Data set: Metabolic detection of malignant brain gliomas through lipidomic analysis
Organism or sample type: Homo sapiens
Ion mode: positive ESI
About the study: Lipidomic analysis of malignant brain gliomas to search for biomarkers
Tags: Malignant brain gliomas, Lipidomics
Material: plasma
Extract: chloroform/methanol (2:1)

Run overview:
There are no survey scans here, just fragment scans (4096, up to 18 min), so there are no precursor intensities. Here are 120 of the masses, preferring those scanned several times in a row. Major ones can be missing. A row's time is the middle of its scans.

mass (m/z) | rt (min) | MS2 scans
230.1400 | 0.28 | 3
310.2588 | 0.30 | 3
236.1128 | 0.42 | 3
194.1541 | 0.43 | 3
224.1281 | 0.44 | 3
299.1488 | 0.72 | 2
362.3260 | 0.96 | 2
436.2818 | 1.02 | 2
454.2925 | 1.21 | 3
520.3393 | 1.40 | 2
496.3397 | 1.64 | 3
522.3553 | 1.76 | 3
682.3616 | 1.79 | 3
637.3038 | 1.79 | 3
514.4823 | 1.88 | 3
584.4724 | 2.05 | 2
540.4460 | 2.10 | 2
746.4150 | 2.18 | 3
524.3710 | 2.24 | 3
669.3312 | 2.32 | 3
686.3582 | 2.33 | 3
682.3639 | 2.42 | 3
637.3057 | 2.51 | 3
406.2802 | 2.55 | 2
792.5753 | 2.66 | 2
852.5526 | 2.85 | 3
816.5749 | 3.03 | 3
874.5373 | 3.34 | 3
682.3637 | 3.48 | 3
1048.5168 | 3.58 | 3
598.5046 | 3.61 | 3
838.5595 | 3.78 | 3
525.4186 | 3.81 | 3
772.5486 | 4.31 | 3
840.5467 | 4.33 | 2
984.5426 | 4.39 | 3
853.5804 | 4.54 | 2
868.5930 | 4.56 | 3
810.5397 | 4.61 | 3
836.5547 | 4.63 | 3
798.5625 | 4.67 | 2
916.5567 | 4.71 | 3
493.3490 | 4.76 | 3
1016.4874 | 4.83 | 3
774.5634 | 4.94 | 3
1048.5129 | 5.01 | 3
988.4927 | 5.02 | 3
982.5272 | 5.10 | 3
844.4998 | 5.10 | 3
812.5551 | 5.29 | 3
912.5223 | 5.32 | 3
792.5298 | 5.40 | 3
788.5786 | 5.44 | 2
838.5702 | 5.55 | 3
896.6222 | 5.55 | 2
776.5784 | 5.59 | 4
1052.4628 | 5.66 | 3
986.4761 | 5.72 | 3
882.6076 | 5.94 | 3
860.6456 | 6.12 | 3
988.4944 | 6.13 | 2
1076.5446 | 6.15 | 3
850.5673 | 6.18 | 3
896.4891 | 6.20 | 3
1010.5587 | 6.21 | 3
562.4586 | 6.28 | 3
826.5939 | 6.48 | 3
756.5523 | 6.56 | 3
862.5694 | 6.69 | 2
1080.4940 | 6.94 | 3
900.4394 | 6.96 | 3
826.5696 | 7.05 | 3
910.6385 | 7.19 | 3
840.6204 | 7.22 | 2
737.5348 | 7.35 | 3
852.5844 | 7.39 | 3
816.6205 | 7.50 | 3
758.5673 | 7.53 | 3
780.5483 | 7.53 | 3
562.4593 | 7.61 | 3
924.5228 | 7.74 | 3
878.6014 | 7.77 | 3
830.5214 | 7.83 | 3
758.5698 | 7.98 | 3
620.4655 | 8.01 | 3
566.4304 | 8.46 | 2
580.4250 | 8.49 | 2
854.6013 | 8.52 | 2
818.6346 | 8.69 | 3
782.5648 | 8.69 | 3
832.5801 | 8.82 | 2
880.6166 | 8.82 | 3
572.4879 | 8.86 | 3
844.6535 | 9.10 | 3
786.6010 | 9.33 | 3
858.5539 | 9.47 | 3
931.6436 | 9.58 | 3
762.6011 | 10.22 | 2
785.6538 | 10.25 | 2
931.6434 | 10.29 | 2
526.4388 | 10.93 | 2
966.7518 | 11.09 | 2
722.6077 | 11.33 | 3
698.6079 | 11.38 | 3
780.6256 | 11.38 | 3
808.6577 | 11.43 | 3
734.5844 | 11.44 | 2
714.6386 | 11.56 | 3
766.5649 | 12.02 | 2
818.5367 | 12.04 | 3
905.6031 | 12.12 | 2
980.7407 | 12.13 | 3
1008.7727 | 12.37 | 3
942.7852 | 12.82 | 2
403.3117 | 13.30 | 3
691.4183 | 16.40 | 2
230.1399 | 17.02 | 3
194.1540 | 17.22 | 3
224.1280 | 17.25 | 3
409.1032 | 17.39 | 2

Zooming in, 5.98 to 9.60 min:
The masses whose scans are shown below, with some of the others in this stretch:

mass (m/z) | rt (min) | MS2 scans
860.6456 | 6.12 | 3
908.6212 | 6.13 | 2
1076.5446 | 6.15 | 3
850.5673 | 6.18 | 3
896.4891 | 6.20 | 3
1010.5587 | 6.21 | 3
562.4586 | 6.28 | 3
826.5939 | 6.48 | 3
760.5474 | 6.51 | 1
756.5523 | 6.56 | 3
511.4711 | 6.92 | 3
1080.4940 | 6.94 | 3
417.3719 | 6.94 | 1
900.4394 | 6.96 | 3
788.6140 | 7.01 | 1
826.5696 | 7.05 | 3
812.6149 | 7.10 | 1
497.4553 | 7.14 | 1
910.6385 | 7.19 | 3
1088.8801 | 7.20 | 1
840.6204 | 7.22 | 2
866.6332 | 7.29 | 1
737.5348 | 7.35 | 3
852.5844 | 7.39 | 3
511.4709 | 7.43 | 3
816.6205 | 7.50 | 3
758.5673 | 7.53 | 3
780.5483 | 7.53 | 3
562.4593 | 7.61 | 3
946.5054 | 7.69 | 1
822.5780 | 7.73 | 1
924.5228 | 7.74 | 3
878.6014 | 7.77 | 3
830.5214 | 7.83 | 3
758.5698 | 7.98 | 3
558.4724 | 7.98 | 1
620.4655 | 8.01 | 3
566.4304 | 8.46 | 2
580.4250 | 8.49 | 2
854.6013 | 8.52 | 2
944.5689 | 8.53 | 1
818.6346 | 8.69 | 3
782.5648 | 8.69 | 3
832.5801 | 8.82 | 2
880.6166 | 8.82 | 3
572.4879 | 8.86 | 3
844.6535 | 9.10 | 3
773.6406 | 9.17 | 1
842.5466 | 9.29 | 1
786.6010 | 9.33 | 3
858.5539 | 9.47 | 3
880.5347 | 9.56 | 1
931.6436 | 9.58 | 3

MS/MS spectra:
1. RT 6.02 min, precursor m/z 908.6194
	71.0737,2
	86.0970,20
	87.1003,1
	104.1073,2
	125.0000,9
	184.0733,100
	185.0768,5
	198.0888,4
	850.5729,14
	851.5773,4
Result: Fragments are those of a phosphatidylcholine. Mass fits PC 46:11, C54H86NO8P, as [M+H]+. Only the total of carbons and double bonds is known.
Assigned peaks: 86.0970 C5H12N+; 125.0000 C2H6O4P+; 184.0733 C5H15NO4P+; 198.0888 C6H17NO4P+; 850.5729 C51H81NO7P+ (loss of C3H6O)

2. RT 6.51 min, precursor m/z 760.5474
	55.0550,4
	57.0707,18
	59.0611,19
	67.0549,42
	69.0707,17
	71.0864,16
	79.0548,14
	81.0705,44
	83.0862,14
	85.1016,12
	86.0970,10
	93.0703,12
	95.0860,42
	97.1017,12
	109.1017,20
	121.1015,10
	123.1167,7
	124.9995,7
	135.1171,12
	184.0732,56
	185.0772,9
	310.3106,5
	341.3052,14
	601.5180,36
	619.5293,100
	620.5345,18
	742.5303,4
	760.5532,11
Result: Composition C41H79NO9P+; not identified further. Class: Glycerophospholipids.
Assigned peaks: 55.0550 C4H7+; 57.0707 C4H9+; 67.0549 C5H7+; 69.0707 C5H9+; 71.0864 C5H11+; 79.0548 C6H7+; 81.0705 C6H9+; 83.0862 C6H11+; 85.1016 C6H13+; 86.0970 C5H12N+; 93.0703 C7H9+; 95.0860 C7H11+; 97.1017 C7H13+; 109.1017 C8H13+; 121.1015 C9H13+; 123.1167 C9H15+; 124.9995 C2H6O4P+; 135.1171 C10H15+; 184.0732 C5H15NO4P+; 310.3106 C20H40NO+; 341.3052 C21H41O3+; 601.5180 C39H69O4+; 619.5293 C39H71O5+ (loss of C2H8NO4P); 760.5532 precursor

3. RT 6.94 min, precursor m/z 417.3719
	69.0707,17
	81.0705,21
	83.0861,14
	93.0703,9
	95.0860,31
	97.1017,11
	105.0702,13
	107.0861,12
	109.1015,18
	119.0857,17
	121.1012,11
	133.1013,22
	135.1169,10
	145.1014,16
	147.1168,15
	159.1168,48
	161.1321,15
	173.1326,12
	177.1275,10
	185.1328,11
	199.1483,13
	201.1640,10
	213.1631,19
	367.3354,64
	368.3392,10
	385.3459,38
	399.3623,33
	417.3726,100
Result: Level 3: related to the [M+H]+ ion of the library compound, CC(C)CCCC(C)C1CCC2C3CC4OC45CC(O)CCC5(C)C3CCC12C, with +CH2 (+14.0157 Da). That gives C28H48O2 ([M+H]+). Suggests one more CH2 (methylated form or homolog). The scaffold is a hypothesis.
Assigned peaks: 69.0707 C5H9+; 81.0705 C6H9+; 83.0861 C6H11+; 93.0703 C7H9+; 95.0860 C7H11+; 97.1017 C7H13+; 105.0702 C8H9+; 107.0861 C8H11+; 109.1015 C8H13+; 119.0857 C9H11+; 121.1012 C9H13+; 133.1013 C10H13+; 135.1169 C10H15+; 145.1014 C11H13+; 147.1168 C11H15+; 159.1168 C12H15+; 161.1321 C12H17+; 173.1326 C13H17+; 177.1275 C12H17O+; 185.1328 C14H17+; 199.1483 C15H19+; 201.1640 C15H21+; 213.1631 C16H21+; 367.3354 C27H43+; 385.3459 C27H45O+ (loss of CH4O); 399.3623 C28H47O+ (loss of H2O); 417.3726 precursor

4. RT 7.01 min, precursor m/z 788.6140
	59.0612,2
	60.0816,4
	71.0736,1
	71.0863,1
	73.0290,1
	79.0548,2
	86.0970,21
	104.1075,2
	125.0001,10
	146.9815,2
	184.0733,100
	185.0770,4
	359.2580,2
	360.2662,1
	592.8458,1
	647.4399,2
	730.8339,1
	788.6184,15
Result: Lipid PC 36:1 (C44H86NO8P, [M+H]+); chains and positions are not fixed.
Assigned peaks: 86.0970 C5H12N+; 125.0001 C2H6O4P+; 184.0733 C5H15NO4P+; 788.6184 precursor

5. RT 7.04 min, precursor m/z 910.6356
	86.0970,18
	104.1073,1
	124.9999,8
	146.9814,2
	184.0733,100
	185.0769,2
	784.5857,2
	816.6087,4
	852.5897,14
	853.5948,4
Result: Lipid: PC 46:10 (C54H88NO8P, [M+H]+). Only the total of carbons and double bonds is known.
Assigned peaks: 86.0970 C5H12N+; 124.9999 C2H6O4P+; 184.0733 C5H15NO4P+; 816.6087 C52H83NO4P+ (loss of C2H6O4); 852.5897 C51H83NO7P+ (loss of C3H6O)

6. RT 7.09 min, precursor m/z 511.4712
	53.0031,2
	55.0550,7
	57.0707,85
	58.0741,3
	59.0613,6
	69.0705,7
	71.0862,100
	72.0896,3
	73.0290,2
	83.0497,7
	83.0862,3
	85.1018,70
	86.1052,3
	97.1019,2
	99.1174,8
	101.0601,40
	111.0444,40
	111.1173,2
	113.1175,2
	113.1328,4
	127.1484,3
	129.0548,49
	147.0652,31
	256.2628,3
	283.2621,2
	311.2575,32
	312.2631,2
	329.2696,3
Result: Composition C32H63O4+; not identified further. Class: Fatty Acyls.
Assigned peaks: 55.0550 C4H7+; 57.0707 C4H9+; 69.0705 C5H9+; 71.0862 C5H11+; 83.0497 C5H7O+; 85.1018 C6H13+; 99.1174 C7H15+; 101.0601 C5H9O2+; 111.0444 C6H7O2+; 129.0548 C6H9O3+; 147.0652 C6H11O4+; 311.2575 C19H35O3+

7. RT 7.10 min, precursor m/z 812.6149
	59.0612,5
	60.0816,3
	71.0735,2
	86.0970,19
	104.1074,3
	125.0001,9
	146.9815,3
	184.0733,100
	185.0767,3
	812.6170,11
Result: Lipid PC 38:3 (C46H86NO8P, [M+H]+); chains and positions are not fixed.
Assigned peaks: 86.0970 C5H12N+; 125.0001 C2H6O4P+; 184.0733 C5H15NO4P+; 812.6170 precursor

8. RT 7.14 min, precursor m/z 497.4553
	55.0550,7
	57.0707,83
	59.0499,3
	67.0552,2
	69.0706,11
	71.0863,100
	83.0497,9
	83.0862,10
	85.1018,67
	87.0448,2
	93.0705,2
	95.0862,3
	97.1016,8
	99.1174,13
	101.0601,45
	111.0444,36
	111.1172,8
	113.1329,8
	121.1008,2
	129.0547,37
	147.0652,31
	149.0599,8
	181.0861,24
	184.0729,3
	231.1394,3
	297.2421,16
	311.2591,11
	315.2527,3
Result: Composition C31H61O4+; not identified further. Class: Fatty Acyls.
Assigned peaks: 55.0550 C4H7+; 57.0707 C4H9+; 69.0706 C5H9+; 71.0863 C5H11+; 83.0497 C5H7O+; 83.0862 C6H11+; 85.1018 C6H13+; 97.1016 C7H13+; 99.1174 C7H15+; 101.0601 C5H9O2+; 111.0444 C6H7O2+; 111.1172 C8H15+; 113.1329 C8H17+; 129.0547 C6H9O3+; 147.0652 C6H11O4+; 297.2421 C18H33O3+; 311.2591 C19H35O3+ (loss of C12H26O)

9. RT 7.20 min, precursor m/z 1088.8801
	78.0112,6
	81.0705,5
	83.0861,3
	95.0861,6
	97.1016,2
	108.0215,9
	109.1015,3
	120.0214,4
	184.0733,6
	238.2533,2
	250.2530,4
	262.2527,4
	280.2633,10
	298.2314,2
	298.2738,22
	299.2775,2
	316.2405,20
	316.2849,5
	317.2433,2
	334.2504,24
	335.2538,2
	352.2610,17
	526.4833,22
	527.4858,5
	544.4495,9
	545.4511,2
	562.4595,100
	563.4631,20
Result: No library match. No confident formula. Low-mass fragments fit 95.0861 C7H11+, 81.0705 C6H9+.

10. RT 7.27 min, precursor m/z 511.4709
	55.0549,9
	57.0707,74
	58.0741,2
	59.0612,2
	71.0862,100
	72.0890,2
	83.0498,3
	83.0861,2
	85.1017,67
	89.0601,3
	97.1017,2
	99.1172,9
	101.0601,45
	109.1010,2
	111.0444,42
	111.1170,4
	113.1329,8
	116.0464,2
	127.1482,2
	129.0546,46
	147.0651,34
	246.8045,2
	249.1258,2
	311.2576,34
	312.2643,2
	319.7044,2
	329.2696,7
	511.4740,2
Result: Composition C32H63O4+; not identified further.
Assigned peaks: 55.0549 C4H7+; 57.0707 C4H9+; 71.0862 C5H11+; 85.1017 C6H13+; 99.1172 C7H15+; 101.0601 C5H9O2+; 111.0444 C6H7O2+; 113.1329 C8H17+; 129.0546 C6H9O3+; 147.0651 C6H11O4+; 311.2576 C19H35O3+; 329.2696 C19H37O4+ (loss of C13H26); 511.4740 precursor

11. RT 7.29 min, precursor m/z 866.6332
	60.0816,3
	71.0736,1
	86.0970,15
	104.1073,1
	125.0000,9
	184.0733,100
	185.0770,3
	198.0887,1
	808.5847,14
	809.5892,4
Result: Ion formula probably C49H89NO9P+. Another ion of the same compound would help confirm this.
Assigned peaks: 86.0970 C5H12N+; 125.0000 C2H6O4P+; 184.0733 C5H15NO4P+; 808.5847 C46H83NO8P+ (loss of C3H6O)

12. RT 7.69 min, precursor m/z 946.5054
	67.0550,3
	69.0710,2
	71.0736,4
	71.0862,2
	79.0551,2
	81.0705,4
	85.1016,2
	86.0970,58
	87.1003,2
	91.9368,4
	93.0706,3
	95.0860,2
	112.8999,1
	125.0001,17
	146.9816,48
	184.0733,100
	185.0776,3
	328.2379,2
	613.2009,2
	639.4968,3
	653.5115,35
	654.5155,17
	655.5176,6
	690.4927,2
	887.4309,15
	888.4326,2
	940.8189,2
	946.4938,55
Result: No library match. No confident formula. Precursor loses C3H9N to 887.4309. Low-mass fragments fit 86.0970 C5H12N+.

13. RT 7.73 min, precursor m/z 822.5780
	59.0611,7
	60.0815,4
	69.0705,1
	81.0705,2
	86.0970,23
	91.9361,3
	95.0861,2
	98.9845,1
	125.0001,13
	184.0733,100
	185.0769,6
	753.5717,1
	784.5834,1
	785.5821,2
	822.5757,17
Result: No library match. No confident formula. Low-mass fragments fit 86.0970 C5H12N+, 59.0611 C2H7N2+.

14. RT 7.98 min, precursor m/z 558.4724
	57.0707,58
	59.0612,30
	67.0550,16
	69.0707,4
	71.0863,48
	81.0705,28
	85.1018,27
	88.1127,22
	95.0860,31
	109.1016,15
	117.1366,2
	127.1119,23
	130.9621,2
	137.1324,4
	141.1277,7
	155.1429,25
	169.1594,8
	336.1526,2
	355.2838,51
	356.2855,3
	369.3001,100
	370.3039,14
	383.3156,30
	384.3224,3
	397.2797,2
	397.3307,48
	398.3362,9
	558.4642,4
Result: Composition C32H64NO6+; not identified further. Class: Glycerolipids.
Assigned peaks: 57.0707 C4H9+; 67.0550 C5H7+; 71.0863 C5H11+; 81.0705 C6H9+; 85.1018 C6H13+; 95.0860 C7H11+; 109.1016 C8H13+; 127.1119 C8H15O+; 141.1277 C9H17O+; 155.1429 C10H19O+; 169.1594 C11H21O+; 355.2838 C21H39O4+; 369.3001 C22H41O4+ (loss of C10H23NO2); 383.3156 C23H43O4+ (loss of C9H21NO2); 397.3307 C24H45O4+ (loss of C8H19NO2)

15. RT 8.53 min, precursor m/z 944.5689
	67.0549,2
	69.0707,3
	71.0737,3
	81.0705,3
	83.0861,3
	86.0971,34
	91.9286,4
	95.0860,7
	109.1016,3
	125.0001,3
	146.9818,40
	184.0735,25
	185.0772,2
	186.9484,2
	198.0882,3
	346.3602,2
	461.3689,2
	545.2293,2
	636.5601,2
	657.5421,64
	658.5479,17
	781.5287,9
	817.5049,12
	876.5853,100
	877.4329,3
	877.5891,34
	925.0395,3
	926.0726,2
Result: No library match. No confident formula. Low-mass fragments fit 95.0860 C7H11+, 86.0971 C5H12N+.

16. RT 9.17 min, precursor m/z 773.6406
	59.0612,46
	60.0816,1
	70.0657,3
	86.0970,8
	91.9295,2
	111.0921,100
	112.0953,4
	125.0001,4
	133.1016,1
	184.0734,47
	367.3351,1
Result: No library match. No confident formula. Low-mass fragments fit 111.0921 C6H11N2+, 86.0970 C5H12N+, 59.0612 C2H7N2+.

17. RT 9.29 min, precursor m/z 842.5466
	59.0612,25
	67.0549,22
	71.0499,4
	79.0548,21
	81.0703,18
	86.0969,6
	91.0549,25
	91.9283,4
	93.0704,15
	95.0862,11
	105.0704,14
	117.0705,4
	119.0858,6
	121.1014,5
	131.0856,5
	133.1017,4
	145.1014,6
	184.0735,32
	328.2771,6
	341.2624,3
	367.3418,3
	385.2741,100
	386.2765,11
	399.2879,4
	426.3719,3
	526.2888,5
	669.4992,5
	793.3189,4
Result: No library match. No confident formula. Low-mass fragments fit 145.1014 C11H13+, 119.0858 C9H11+, 105.0704 C8H9+, 95.0862 C7H11+, 93.0704 C7H9+, 91.0549 C7H7+, 86.0969 C5H12N+, 81.0703 C6H9+, 79.0548 C6H7+, 67.0549 C5H7+, 59.0612 C2H7N2+. Often a marker: 91.0549 (benzyl or tropylium); isomers are possible.

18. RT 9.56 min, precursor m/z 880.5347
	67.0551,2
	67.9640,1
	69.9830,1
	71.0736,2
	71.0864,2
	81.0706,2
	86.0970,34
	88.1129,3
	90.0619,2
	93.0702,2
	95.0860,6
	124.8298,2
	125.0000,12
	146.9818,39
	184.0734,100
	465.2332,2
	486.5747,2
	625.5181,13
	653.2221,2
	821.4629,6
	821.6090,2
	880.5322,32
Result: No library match. No confident formula. Low-mass fragments fit 95.0860 C7H11+, 86.0970 C5H12N+.

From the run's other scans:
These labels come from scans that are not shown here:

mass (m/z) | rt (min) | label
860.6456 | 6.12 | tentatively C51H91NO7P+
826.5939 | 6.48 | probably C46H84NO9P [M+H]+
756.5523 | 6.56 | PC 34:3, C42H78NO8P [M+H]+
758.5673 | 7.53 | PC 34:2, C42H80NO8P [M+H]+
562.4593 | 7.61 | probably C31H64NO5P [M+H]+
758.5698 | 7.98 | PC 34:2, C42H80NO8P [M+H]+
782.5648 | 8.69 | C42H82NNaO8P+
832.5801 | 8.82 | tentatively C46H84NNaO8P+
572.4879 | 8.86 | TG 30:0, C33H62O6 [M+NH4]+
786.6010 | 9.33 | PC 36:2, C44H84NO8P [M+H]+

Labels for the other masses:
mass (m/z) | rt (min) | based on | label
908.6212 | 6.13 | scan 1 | PC 46:11, C54H86NO8P [M+H]+
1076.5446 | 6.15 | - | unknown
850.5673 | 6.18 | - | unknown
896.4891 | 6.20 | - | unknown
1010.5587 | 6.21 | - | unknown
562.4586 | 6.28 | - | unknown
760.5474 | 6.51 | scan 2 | C41H79NO9P+
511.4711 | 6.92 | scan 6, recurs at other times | C32H63O4+ (perhaps background, or a peak's tail)
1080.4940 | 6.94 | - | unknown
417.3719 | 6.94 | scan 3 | probably C28H48O2 [M+H]+
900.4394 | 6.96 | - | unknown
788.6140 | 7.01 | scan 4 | PC 36:1, C44H86NO8P [M+H]+
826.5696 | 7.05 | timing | probably [M+K]+ of the molecule that gives 788.6140 (PC 36:1)
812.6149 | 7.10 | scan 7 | PC 38:3, C46H86NO8P [M+H]+
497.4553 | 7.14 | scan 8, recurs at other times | C31H61O4+ (perhaps background, or a peak's tail)
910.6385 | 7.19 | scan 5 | PC 46:10, C54H88NO8P [M+H]+
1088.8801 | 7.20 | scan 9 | unknown
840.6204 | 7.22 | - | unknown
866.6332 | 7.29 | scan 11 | tentatively C49H89NO9P+
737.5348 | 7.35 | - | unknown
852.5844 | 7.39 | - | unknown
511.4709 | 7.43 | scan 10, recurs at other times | C32H63O4+ (perhaps background, or a peak's tail)
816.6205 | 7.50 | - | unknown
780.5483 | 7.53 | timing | probably [M+Na]+ of the molecule that gives 758.5673 (PC 34:2)
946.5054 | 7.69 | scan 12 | unknown
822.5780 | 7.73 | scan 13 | unknown
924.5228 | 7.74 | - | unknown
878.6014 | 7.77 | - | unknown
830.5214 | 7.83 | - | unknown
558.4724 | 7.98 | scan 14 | C32H64NO6+
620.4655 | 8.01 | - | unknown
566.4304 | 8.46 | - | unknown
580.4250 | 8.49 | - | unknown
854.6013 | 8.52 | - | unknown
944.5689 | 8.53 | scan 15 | unknown
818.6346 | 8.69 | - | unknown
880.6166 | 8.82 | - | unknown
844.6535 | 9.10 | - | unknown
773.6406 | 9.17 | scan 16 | unknown
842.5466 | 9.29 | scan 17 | unknown
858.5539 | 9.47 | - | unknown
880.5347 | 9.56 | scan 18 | unknown
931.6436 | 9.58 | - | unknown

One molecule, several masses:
- At 7.01 min, 2 masses probably come from one molecule, PC 36:1 (C44H86NO8P): 788.6140 [M+H]+ and 826.5696 [M+K]+.
- At 7.53 min, 2 masses probably come from one molecule, PC 34:2 (C42H80NO8P): 758.5673 [M+H]+ and 780.5483 [M+Na]+.